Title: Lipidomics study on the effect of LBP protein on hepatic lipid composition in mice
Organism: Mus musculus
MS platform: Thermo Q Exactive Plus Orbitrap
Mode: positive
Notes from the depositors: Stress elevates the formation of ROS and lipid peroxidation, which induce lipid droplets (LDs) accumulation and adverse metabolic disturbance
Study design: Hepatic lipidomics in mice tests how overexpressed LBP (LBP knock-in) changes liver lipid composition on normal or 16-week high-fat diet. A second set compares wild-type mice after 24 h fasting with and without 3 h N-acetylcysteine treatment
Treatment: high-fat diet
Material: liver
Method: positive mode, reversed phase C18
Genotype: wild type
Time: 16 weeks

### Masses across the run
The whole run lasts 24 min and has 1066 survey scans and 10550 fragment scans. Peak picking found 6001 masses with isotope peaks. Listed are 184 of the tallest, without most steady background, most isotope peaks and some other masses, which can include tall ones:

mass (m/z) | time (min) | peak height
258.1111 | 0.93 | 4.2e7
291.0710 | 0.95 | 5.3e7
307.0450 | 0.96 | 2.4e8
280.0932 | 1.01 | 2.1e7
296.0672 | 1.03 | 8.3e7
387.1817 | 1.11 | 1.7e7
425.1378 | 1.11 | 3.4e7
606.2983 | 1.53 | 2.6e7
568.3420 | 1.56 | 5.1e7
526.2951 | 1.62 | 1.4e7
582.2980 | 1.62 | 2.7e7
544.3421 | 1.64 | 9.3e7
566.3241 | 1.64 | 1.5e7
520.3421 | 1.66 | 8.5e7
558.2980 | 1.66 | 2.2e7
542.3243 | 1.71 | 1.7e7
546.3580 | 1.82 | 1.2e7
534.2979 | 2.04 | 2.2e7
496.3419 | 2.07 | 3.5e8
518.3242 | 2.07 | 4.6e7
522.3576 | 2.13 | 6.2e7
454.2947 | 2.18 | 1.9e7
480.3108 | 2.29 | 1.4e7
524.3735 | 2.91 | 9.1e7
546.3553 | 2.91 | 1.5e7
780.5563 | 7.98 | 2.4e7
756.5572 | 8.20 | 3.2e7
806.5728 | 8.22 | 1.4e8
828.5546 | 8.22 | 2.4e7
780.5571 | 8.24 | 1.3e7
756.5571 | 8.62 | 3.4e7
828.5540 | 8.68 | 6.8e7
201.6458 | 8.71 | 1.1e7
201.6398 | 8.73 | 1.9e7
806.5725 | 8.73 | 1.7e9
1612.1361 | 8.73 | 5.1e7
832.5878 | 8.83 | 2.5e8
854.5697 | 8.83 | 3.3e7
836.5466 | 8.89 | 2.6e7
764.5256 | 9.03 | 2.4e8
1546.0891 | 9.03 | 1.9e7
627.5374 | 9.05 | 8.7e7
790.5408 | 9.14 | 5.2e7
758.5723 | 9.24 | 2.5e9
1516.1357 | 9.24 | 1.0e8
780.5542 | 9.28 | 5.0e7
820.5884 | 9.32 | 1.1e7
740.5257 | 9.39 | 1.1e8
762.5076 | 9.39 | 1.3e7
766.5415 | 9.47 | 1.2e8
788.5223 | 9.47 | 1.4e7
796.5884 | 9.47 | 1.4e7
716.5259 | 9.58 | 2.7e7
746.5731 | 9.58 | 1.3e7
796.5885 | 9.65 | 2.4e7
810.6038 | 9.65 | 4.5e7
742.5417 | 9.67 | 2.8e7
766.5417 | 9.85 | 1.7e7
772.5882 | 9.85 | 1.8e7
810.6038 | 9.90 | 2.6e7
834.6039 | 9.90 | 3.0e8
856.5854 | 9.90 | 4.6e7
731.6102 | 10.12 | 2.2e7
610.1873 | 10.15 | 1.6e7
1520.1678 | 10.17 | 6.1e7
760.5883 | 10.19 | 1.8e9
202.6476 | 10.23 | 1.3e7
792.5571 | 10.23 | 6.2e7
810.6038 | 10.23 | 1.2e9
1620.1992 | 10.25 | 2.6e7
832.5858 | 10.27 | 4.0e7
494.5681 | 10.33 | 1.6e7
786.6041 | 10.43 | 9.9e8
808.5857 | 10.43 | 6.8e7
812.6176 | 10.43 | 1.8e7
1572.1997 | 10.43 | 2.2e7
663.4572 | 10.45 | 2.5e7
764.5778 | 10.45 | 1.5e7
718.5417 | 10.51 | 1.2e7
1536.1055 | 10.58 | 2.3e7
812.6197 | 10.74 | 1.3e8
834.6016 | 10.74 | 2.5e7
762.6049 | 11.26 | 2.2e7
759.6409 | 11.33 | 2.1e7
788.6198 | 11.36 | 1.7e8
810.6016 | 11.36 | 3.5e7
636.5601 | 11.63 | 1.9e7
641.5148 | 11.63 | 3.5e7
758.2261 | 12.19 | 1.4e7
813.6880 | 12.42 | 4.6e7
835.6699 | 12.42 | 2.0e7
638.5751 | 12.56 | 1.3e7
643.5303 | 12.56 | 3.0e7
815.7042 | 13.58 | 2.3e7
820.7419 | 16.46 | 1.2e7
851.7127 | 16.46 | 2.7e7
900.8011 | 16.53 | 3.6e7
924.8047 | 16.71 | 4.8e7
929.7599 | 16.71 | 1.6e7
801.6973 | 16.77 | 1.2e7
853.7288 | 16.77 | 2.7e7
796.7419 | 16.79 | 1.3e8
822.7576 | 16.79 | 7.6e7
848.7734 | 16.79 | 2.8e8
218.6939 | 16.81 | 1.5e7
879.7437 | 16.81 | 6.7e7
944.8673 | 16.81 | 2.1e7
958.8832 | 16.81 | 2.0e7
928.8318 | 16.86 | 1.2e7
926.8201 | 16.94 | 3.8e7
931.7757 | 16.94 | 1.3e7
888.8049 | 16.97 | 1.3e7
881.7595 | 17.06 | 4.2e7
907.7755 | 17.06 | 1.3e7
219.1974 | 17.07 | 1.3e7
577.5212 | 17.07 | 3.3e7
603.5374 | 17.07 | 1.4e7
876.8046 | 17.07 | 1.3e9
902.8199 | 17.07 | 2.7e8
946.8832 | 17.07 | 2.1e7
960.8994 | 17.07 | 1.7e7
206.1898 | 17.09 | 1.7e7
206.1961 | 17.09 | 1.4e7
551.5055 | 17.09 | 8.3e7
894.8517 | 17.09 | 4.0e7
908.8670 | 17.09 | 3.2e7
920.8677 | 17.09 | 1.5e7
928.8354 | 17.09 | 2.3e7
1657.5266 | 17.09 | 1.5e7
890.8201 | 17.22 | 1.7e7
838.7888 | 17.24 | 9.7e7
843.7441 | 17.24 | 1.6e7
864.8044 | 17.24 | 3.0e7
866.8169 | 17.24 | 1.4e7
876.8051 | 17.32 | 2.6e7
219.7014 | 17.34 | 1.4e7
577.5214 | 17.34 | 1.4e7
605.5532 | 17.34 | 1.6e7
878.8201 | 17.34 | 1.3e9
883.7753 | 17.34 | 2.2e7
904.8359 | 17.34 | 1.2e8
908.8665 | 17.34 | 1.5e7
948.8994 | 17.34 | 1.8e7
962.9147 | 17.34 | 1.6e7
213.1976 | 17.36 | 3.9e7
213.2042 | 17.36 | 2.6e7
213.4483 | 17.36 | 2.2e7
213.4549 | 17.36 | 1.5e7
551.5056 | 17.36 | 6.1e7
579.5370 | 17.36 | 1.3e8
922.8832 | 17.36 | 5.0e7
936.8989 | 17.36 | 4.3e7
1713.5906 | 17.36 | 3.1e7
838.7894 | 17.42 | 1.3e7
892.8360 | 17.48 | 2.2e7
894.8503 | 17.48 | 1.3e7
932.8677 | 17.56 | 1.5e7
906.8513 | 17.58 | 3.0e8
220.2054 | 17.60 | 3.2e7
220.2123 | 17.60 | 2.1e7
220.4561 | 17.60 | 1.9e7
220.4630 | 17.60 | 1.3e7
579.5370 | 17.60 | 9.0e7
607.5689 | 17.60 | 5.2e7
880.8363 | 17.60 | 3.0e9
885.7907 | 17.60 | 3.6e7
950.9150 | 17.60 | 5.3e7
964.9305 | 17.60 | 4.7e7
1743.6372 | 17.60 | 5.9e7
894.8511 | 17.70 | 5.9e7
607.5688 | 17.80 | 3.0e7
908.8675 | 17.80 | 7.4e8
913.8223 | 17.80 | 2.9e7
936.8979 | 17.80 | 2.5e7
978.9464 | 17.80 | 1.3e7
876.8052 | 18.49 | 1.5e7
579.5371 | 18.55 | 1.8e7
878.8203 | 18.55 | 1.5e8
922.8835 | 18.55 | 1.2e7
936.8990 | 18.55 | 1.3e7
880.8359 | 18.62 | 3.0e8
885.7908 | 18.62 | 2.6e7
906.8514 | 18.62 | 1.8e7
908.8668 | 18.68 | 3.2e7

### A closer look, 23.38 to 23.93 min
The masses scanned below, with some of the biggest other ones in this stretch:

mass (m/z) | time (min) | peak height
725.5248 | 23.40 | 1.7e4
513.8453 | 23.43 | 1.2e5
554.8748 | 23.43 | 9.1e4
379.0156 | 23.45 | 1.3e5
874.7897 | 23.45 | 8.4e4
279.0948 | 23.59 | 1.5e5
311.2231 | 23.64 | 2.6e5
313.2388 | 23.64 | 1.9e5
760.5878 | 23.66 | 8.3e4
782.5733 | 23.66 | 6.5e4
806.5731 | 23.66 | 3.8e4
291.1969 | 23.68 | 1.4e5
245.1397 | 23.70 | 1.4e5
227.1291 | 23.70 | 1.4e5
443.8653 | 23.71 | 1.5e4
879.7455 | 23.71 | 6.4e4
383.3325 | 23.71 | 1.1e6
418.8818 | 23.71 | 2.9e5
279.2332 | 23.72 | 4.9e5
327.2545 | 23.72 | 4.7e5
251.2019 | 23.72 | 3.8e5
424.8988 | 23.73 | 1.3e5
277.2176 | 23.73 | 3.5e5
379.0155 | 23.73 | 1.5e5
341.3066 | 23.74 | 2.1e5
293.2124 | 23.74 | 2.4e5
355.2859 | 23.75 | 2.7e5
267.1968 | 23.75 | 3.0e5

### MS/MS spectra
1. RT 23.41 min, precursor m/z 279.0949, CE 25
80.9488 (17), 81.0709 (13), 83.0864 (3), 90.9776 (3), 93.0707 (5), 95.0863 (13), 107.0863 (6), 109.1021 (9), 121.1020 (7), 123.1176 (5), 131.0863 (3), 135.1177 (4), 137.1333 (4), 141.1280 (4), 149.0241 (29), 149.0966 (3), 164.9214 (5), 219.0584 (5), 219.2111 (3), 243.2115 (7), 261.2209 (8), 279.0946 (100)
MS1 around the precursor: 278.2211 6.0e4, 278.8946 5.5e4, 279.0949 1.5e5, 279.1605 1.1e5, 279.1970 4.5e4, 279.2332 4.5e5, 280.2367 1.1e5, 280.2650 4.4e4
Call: Small ions: 95.0863 C7H11+, 93.0707 C7H9+, 83.0864 C6H11+, 81.0709 C6H9+. No confident formula. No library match. The spectrum may be mixed.

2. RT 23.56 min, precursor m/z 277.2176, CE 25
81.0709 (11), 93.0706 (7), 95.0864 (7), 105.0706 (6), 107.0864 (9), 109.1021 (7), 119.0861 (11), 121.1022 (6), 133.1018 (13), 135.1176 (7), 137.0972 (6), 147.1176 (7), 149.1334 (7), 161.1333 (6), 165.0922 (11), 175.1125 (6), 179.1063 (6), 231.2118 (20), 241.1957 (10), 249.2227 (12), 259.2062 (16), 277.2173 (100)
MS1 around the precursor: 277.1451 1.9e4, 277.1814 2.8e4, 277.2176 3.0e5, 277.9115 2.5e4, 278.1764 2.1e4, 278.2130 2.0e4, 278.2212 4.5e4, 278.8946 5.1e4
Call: Ion formula C18H29O2+; adduct and structure open. Estimated probability 1.00.
Peaks: 277.2173: precursor; 249.2227: C17H29O+; 231.2118: C17H27+; 175.1125: C12H15O+; 165.0922: C10H13O2+; 161.1333: C12H17+; 149.1334: C11H17+; 147.1176: C11H15+; 137.0972: C9H13O+; 135.1176: C10H15+; 133.1018: C10H13+; 121.1022: C9H13+; 119.0861: C9H11+; 109.1021: C8H13+; 107.0864: C8H11+; 105.0706: C8H9+; 95.0864: C7H11+; 93.0706: C7H9+; 81.0709: C6H9+

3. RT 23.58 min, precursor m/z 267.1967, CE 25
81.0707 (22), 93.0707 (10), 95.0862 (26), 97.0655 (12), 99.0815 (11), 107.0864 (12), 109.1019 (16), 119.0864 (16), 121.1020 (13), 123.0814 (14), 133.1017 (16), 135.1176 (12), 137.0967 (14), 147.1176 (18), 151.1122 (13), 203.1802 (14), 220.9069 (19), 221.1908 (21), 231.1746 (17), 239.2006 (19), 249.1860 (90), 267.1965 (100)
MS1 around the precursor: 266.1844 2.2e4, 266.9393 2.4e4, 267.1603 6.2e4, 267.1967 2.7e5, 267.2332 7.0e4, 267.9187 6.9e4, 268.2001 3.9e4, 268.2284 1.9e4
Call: Level 3: related to FA 18:2;O, with -C2H6 (-30.0470 Da). Likely C16H26O3, observed as [M+H]+. The formula is firmer than the structure.
Peaks: 267.1965: precursor; 249.1860: C16H25O2+; 221.1908: C15H25O+; 203.1802: C15H23+; 151.1122: C10H15O+; 147.1176: C11H15+; 137.0967: C9H13O+; 135.1176: C10H15+; 133.1017: C10H13+; 123.0814: C8H11O+; 121.1020: C9H13+; 119.0864: C9H11+; 109.1019: C8H13+; 107.0864: C8H11+; 99.0815: C6H11O+; 97.0655: C6H9O+; 95.0862: C7H11+; 93.0707: C7H9+; 81.0707: C6H9+

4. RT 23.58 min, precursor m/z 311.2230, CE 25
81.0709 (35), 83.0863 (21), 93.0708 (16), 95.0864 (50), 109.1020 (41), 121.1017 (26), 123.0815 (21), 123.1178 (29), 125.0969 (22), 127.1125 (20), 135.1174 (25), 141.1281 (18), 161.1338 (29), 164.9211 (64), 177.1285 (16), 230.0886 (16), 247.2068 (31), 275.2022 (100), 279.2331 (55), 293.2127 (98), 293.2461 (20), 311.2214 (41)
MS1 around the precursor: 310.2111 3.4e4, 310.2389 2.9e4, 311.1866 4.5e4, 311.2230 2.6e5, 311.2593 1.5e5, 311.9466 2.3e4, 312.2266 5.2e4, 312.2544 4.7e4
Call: Ion formula C18H31O4+; adduct and structure open. Estimated probability 0.99.
Peaks: 311.2214: precursor; 293.2127: C18H29O3+; 275.2022: C18H27O2+; 247.2068: C17H27O+; 177.1285: C12H17O+; 161.1338: C12H17+; 141.1281: C9H17O+; 135.1174: C10H15+; 127.1125: C8H15O+; 125.0969: C8H13O+; 123.1178: C9H15+; 123.0815: C8H11O+; 121.1017: C9H13+; 109.1020: C8H13+; 95.0864: C7H11+; 93.0708: C7H9+; 83.0863: C6H11+; 81.0709: C6H9+

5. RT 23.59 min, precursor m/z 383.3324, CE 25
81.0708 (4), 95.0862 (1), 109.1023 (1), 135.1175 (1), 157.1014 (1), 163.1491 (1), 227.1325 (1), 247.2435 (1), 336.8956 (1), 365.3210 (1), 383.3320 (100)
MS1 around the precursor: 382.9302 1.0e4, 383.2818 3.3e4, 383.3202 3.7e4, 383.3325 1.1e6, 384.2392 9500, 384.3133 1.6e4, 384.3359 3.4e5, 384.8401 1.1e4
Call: Ion formula C27H43O+; adduct and structure open. Estimated probability 1.00. Likely class: Steroids and steroid derivatives.
Peaks: 383.3320: precursor; 247.2435: C18H31+; 163.1491: C12H19+; 135.1175: C10H15+; 109.1023: C8H13+; 95.0862: C7H11+; 81.0708: C6H9+

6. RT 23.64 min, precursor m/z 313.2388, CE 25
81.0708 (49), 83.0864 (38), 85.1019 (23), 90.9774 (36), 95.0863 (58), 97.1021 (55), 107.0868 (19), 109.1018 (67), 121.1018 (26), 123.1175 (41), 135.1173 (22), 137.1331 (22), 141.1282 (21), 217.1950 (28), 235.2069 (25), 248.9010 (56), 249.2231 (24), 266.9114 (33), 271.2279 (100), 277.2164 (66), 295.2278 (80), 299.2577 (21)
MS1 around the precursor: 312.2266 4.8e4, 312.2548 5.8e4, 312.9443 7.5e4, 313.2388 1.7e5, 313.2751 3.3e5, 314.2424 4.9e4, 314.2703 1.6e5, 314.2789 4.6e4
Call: Ion formula C18H33O4+; adduct and structure open. Estimated probability 0.98.
Peaks: 271.2279: C16H31O3+; 249.2231: C17H29O+; 235.2069: C16H27O+; 141.1282: C9H17O+; 137.1331: C10H17+; 135.1173: C10H15+; 123.1175: C9H15+; 121.1018: C9H13+; 109.1018: C8H13+; 107.0868: C8H11+; 97.1021: C7H13+; 95.0863: C7H11+; 85.1019: C6H13+; 83.0864: C6H11+; 81.0708: C6H9+

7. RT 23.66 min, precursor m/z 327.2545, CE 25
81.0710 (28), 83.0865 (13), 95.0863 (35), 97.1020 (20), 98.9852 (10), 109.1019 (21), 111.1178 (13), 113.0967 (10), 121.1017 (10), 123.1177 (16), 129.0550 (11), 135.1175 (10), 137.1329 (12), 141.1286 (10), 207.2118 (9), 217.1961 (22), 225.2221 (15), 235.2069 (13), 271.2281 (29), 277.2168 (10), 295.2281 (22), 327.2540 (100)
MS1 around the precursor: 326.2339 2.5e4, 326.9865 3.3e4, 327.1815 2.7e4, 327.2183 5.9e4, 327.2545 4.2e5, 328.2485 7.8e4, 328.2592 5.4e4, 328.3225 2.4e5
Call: Ion formula C19H35O4+; adduct and structure open. Estimated probability 0.98.
Peaks: 327.2540: precursor; 295.2281: C18H31O3+; 271.2281: C16H31O3+; 235.2069: C16H27O+; 217.1961: C16H25+; 207.2118: C15H27+; 141.1286: C9H17O+; 137.1329: C10H17+; 135.1175: C10H15+; 129.0550: C6H9O3+; 123.1177: C9H15+; 121.1017: C9H13+; 113.0967: C7H13O+; 111.1178: C8H15+; 109.1019: C8H13+; 97.1020: C7H13+; 95.0863: C7H11+; 83.0865: C6H11+; 81.0710: C6H9+

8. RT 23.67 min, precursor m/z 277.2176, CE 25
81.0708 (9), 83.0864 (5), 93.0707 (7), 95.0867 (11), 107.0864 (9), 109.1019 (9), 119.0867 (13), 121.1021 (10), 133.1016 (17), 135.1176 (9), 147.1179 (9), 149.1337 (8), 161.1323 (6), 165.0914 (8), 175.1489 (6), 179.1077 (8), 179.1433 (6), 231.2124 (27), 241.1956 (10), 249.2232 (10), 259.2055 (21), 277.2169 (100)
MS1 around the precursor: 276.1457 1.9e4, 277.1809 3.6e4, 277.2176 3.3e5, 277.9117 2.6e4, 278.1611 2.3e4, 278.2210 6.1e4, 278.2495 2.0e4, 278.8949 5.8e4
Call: Ion formula C18H29O2+; adduct and structure open. Estimated probability 1.00.
Peaks: 277.2169: precursor; 249.2232: C17H29O+; 231.2124: C17H27+; 179.1077: C11H15O2+; 175.1489: C13H19+; 165.0914: C10H13O2+; 149.1337: C11H17+; 147.1179: C11H15+; 135.1176: C10H15+; 133.1016: C10H13+; 121.1021: C9H13+; 119.0867: C9H11+; 109.1019: C8H13+; 107.0864: C8H11+; 95.0867: C7H11+; 93.0707: C7H9+; 83.0864: C6H11+; 81.0708: C6H9+

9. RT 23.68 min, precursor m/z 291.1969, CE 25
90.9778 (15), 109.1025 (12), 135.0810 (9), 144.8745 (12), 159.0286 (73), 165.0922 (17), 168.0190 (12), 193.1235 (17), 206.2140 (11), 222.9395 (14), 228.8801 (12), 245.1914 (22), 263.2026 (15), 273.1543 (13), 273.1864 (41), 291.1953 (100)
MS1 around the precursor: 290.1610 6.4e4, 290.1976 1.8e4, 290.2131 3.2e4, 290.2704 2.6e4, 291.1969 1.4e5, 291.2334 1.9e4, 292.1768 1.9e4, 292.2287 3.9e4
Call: Precursor loses H2O to 273.1864, CO to 263.2026, CH2O2 to 245.1914. Small ions: 109.1025 C8H13+. No confident formula. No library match.

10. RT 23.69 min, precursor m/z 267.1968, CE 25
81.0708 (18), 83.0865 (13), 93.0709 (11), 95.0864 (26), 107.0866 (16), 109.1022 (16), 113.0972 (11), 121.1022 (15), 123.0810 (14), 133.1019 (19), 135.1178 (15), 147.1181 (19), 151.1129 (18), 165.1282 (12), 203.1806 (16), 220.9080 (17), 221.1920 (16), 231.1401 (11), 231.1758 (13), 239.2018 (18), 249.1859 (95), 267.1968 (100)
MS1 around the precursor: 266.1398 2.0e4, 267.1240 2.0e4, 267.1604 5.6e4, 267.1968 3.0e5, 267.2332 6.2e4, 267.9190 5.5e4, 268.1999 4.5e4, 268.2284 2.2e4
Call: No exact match. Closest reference: FA 18:2;O ([M+H]+ 297.2424), shifted by -30.0470 (-C2H6). That gives C16H26O3 ([M+H]+). Treat the relationship as a lead only.
Peaks: 267.1968: precursor; 249.1859: C16H25O2+; 231.1758: C16H23O+; 221.1920: C15H25O+; 203.1806: C15H23+; 165.1282: C11H17O+; 151.1129: C10H15O+; 147.1181: C11H15+; 135.1178: C10H15+; 133.1019: C10H13+; 123.0810: C8H11O+; 121.1022: C9H13+; 109.1022: C8H13+; 107.0866: C8H11+; 95.0864: C7H11+; 93.0709: C7H9+; 83.0865: C6H11+; 81.0708: C6H9+

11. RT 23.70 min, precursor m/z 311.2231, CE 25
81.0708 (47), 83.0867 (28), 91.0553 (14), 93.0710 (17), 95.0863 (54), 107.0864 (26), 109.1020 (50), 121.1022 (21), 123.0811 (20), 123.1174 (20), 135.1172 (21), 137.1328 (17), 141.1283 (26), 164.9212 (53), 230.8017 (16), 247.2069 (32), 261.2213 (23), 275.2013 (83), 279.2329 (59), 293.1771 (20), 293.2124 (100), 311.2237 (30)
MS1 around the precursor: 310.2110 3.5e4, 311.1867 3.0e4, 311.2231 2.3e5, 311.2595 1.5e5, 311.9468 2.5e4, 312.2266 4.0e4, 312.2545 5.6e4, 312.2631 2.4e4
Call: Ion formula C18H31O4+; adduct and structure open. Estimated probability 1.00.
Peaks: 311.2237: precursor; 293.2124: C18H29O3+; 247.2069: C17H27O+; 141.1283: C9H17O+; 137.1328: C10H17+; 135.1172: C10H15+; 123.1174: C9H15+; 123.0811: C8H11O+; 121.1022: C9H13+; 109.1020: C8H13+; 107.0864: C8H11+; 95.0863: C7H11+; 93.0710: C7H9+; 91.0553: C7H7+; 83.0867: C6H11+; 81.0708: C6H9+

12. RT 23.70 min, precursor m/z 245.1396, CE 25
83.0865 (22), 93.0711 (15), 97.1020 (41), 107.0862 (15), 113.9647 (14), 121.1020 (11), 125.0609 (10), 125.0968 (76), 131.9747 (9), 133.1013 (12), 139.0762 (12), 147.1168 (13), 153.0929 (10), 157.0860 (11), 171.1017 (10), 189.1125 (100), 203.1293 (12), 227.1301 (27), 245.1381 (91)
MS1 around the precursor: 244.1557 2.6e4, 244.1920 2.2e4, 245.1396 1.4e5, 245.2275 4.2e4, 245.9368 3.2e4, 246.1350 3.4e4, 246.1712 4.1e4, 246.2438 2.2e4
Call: Precursor loses H2O to 227.1301, C2H2O to 203.1293, C6H10O5 to 83.0865. Small ions: 153.0929 C9H13O2+, 125.0968 C8H13O+, 125.0609 C7H9O2+, 121.1020 C9H13+, 107.0862 C8H11+, 97.1020 C7H13+, 93.0711 C7H9+, 83.0865 C6H11+. No confident formula. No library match.

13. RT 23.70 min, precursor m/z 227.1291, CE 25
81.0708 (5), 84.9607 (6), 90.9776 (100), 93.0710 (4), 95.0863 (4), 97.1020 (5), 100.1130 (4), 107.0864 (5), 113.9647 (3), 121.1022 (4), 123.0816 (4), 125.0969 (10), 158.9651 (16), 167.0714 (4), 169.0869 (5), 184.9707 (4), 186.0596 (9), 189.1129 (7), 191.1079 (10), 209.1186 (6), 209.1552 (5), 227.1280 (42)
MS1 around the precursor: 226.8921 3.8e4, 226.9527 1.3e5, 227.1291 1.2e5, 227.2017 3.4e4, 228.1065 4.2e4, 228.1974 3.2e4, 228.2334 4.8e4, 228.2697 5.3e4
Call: Tentative composition C12H19O4+. Possibly formed in the source. Much of the strong signal is not assigned to this ion. The spectrum may be mixed.

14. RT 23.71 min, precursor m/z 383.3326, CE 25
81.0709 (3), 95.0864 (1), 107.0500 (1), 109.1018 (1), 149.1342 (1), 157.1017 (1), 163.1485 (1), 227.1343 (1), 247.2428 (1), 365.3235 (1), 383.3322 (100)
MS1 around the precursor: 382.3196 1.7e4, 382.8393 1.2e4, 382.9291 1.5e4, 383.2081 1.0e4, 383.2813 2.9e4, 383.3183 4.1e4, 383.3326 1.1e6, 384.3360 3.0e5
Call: Ion formula C27H43O+; adduct and structure open. Estimated probability 1.00. Likely class: Steroids and steroid derivatives.
Peaks: 383.3322: precursor; 365.3235: C27H41+; 163.1485: C12H19+; 157.1017: C12H13+; 149.1342: C11H17+; 109.1018: C8H13+; 107.0500: C7H7O+; 95.0864: C7H11+; 81.0709: C6H9+

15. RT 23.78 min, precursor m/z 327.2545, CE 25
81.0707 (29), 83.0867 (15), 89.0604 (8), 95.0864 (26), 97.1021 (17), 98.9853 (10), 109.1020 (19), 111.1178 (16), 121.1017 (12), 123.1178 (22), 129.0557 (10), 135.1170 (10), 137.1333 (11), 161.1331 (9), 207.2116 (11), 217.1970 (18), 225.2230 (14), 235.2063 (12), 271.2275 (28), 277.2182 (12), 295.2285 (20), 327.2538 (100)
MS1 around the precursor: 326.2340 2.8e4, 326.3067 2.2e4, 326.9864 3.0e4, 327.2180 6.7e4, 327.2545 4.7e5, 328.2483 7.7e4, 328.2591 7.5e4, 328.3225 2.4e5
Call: Ion formula C19H35O4+; adduct and structure open. Estimated probability 0.98.
Peaks: 327.2538: precursor; 295.2285: C18H31O3+; 277.2182: C18H29O2+; 225.2230: C15H29O+; 217.1970: C16H25+; 207.2116: C15H27+; 161.1331: C12H17+; 137.1333: C10H17+; 135.1170: C10H15+; 129.0557: C6H9O3+; 123.1178: C9H15+; 121.1017: C9H13+; 111.1178: C8H15+; 109.1020: C8H13+; 97.1021: C7H13+; 95.0864: C7H11+; 83.0867: C6H11+; 81.0707: C6H9+

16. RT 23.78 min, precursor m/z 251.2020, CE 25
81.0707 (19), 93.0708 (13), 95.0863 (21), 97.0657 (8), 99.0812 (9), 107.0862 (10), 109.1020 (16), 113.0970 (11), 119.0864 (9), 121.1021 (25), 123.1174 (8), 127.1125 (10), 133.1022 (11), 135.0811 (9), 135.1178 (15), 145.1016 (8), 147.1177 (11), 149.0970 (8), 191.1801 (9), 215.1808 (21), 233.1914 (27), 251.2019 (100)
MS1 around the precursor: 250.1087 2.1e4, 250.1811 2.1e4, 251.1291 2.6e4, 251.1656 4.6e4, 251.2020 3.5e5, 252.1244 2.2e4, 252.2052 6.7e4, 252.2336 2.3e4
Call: Ion formula C16H27O2+; adduct and structure open. Estimated probability 1.00.
Peaks: 251.2019: precursor; 233.1914: C16H25O+; 215.1808: C16H23+; 191.1801: C14H23+; 149.0970: C10H13O+; 147.1177: C11H15+; 135.1178: C10H15+; 135.0811: C9H11O+; 133.1022: C10H13+; 127.1125: C8H15O+; 123.1174: C9H15+; 121.1021: C9H13+; 119.0864: C9H11+; 113.0970: C7H13O+; 109.1020: C8H13+; 107.0862: C8H11+; 99.0812: C6H11O+; 97.0657: C6H9O+; 95.0863: C7H11+; 93.0708: C7H9+; 81.0707: C6H9+

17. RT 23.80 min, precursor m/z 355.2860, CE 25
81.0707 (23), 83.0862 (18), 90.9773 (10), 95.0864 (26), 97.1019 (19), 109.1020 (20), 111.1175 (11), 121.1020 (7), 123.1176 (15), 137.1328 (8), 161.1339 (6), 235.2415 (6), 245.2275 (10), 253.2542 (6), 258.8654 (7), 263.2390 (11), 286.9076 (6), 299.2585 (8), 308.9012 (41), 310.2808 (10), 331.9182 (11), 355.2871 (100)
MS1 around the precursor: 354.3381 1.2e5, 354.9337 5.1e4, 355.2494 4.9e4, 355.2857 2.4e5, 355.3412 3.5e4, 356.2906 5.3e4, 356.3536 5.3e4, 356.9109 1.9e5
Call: Ion formula C21H39O4+; adduct and structure open. Estimated probability 0.99.
Peaks: 355.2871: precursor; 263.2390: C18H31O+; 253.2542: C17H33O+; 245.2275: C18H29+; 161.1339: C12H17+; 137.1328: C10H17+; 123.1176: C9H15+; 121.1020: C9H13+; 111.1175: C8H15+; 109.1020: C8H13+; 97.1019: C7H13+; 95.0864: C7H11+; 83.0862: C6H11+; 81.0707: C6H9+

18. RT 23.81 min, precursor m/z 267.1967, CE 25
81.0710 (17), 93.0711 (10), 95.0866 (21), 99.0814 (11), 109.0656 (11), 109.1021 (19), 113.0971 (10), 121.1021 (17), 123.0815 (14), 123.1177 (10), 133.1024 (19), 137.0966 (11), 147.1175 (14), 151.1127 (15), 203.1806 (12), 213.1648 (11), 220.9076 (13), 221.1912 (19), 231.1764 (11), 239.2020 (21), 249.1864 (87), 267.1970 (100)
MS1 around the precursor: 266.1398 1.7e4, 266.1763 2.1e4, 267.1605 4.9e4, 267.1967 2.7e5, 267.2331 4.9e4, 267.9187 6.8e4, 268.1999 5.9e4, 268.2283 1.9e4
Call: Level 3: related to FA 18:2;O, with -C2H6 (-30.0470 Da). Ion C16H27O3+, neutral C16H26O3. Treat the relationship as a lead only.
Peaks: 267.1970: precursor; 249.1864: C16H25O2+; 231.1764: C16H23O+; 221.1912: C15H25O+; 213.1648: C16H21+; 203.1806: C15H23+; 151.1127: C10H15O+; 147.1175: C11H15+; 137.0966: C9H13O+; 133.1024: C10H13+; 123.1177: C9H15+; 123.0815: C8H11O+; 121.1021: C9H13+; 109.1021: C8H13+; 109.0656: C7H9O+; 99.0814: C6H11O+; 95.0866: C7H11+; 93.0711: C7H9+; 81.0710: C6H9+

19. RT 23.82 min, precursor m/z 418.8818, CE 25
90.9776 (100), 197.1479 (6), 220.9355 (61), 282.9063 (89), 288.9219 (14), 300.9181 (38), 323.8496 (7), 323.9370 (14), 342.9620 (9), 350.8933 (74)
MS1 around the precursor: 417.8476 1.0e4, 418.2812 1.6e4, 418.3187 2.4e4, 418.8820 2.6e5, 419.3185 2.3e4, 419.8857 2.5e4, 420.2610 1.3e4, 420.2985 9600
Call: Reads as inorganic or metal-containing ion. Estimated probability 0.80.

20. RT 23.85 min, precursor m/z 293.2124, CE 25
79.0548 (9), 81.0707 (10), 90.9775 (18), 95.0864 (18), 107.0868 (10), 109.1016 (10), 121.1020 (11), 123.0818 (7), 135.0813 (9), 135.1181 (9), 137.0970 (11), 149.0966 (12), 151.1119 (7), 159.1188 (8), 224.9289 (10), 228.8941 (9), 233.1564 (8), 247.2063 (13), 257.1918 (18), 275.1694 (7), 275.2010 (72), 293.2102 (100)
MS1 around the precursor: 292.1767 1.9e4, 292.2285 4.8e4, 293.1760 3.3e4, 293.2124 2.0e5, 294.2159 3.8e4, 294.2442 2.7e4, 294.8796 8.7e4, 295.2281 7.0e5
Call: Precursor loses 2 H2O to 257.1918. Small ions: 137.0970 C9H13O+, 135.1181 C10H15+, 135.0813 C9H11O+, 123.0818 C8H11O+, 121.1020 C9H13+, 109.1016 C8H13+, 107.0868 C8H11+, 95.0864 C7H11+, 81.0707 C6H9+, 79.0548 C6H7+. No confident formula. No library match.

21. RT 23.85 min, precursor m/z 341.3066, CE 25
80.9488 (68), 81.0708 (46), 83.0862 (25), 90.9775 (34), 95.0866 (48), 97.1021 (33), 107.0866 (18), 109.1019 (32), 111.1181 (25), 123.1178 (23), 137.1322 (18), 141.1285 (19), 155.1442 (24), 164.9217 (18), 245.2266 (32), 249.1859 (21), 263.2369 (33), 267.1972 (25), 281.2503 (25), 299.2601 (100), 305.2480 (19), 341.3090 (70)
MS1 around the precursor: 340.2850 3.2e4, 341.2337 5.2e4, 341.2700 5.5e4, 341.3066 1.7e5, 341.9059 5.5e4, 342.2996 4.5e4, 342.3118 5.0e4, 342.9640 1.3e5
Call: Tentative composition C21H41O3+. Estimated probability 0.71. The spectrum may be mixed.
Peaks: 341.3090: precursor; 299.2601: C18H35O3+; 281.2503: C18H33O2+; 155.1442: C10H19O+; 141.1285: C9H17O+; 123.1178: C9H15+; 111.1181: C8H15+; 109.1019: C8H13+; 107.0866: C8H11+; 97.1021: C7H13+; 95.0866: C7H11+; 83.0862: C6H11+; 81.0708: C6H9+
Ranked candidates for C21H40O3 [M+H]+: propyl 8-(3-octyloxiran-2-yl)octanoate, CCCCCCCCC1OC1CCCCCCCC(=O)OCCC, p=0.09; propan-2-yl 8-(3-octyloxiran-2-yl)octanoate, CCCCCCCCC1OC1CCCCCCCC(=O)OC(C)C, p=0.05; something else, p=0.86

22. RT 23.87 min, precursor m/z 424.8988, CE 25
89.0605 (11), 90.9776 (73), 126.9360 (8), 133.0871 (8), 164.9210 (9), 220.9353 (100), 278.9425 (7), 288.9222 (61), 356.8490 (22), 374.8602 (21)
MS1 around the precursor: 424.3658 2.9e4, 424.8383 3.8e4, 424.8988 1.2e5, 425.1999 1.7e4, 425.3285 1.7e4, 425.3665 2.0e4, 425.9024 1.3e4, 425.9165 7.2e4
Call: Small ions: 133.0871 C6H13O3+, 89.0605 C4H9O2+. No confident formula. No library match.

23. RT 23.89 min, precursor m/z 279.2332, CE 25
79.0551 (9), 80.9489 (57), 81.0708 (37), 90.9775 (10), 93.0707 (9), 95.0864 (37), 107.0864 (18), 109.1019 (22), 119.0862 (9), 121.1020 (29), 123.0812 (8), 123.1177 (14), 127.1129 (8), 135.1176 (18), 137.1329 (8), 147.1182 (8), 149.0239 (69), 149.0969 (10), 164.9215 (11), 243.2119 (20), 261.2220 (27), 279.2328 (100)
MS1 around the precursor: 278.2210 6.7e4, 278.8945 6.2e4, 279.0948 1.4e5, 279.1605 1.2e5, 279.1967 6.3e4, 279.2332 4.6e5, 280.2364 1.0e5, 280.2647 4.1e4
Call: Ion formula C18H31O2+; adduct and structure open. Estimated probability 1.00. Likely class: Fatty Acyls. The spectrum may be mixed.
Peaks: 279.2328: precursor; 243.2119: C18H27+; 149.0969: C10H13O+; 147.1182: C11H15+; 137.1329: C10H17+; 135.1176: C10H15+; 127.1129: C8H15O+; 123.1177: C9H15+; 123.0812: C8H11O+; 121.1020: C9H13+; 119.0862: C9H11+; 109.1019: C8H13+; 107.0864: C8H11+; 95.0864: C7H11+; 93.0707: C7H9+; 81.0708: C6H9+; 79.0551: C6H7+

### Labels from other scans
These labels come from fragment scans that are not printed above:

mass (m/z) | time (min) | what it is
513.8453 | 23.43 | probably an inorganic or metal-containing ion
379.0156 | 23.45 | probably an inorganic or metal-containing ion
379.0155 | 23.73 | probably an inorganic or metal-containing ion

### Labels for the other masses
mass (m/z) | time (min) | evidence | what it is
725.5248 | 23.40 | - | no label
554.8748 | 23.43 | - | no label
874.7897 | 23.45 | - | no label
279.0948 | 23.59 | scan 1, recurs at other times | no label (perhaps background, or a peak's tail)
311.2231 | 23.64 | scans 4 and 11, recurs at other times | C18H31O4+ (perhaps background, or a peak's tail)
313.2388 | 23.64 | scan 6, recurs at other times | C18H33O4+ (perhaps background, or a peak's tail)
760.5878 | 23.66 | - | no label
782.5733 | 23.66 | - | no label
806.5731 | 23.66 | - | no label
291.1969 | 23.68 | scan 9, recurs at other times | no label (perhaps background, or a peak's tail)
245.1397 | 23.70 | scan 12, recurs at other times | no label (perhaps background, or a peak's tail)
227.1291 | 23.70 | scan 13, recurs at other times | tentatively C12H19O4+ (the spectrum may be mixed) (perhaps background, or a peak's tail)
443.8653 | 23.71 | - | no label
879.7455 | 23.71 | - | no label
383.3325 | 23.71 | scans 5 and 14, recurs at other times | C27H43O+ (perhaps background, or a peak's tail)
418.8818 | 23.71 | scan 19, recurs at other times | probably an inorganic or metal-containing ion (perhaps background, or a peak's tail)
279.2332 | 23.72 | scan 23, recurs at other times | C18H31O2+ (the spectrum may be mixed) (perhaps background, or a peak's tail)
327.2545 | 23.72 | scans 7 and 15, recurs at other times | C19H35O4+ (perhaps background, or a peak's tail)
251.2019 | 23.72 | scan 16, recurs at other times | C16H27O2+ (perhaps background, or a peak's tail)
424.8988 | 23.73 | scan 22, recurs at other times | no label (perhaps background, or a peak's tail)
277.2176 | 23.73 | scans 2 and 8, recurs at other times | C18H29O2+ (perhaps background, or a peak's tail)
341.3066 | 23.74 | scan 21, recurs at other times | tentatively C21H41O3+ (the spectrum may be mixed) (perhaps background, or a peak's tail)
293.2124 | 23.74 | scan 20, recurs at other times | no label (perhaps background, or a peak's tail)
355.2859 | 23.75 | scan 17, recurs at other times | C21H39O4+ (perhaps background, or a peak's tail)
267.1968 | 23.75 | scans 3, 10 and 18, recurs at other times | probably C16H26O3 [M+H]+ (perhaps background, or a peak's tail)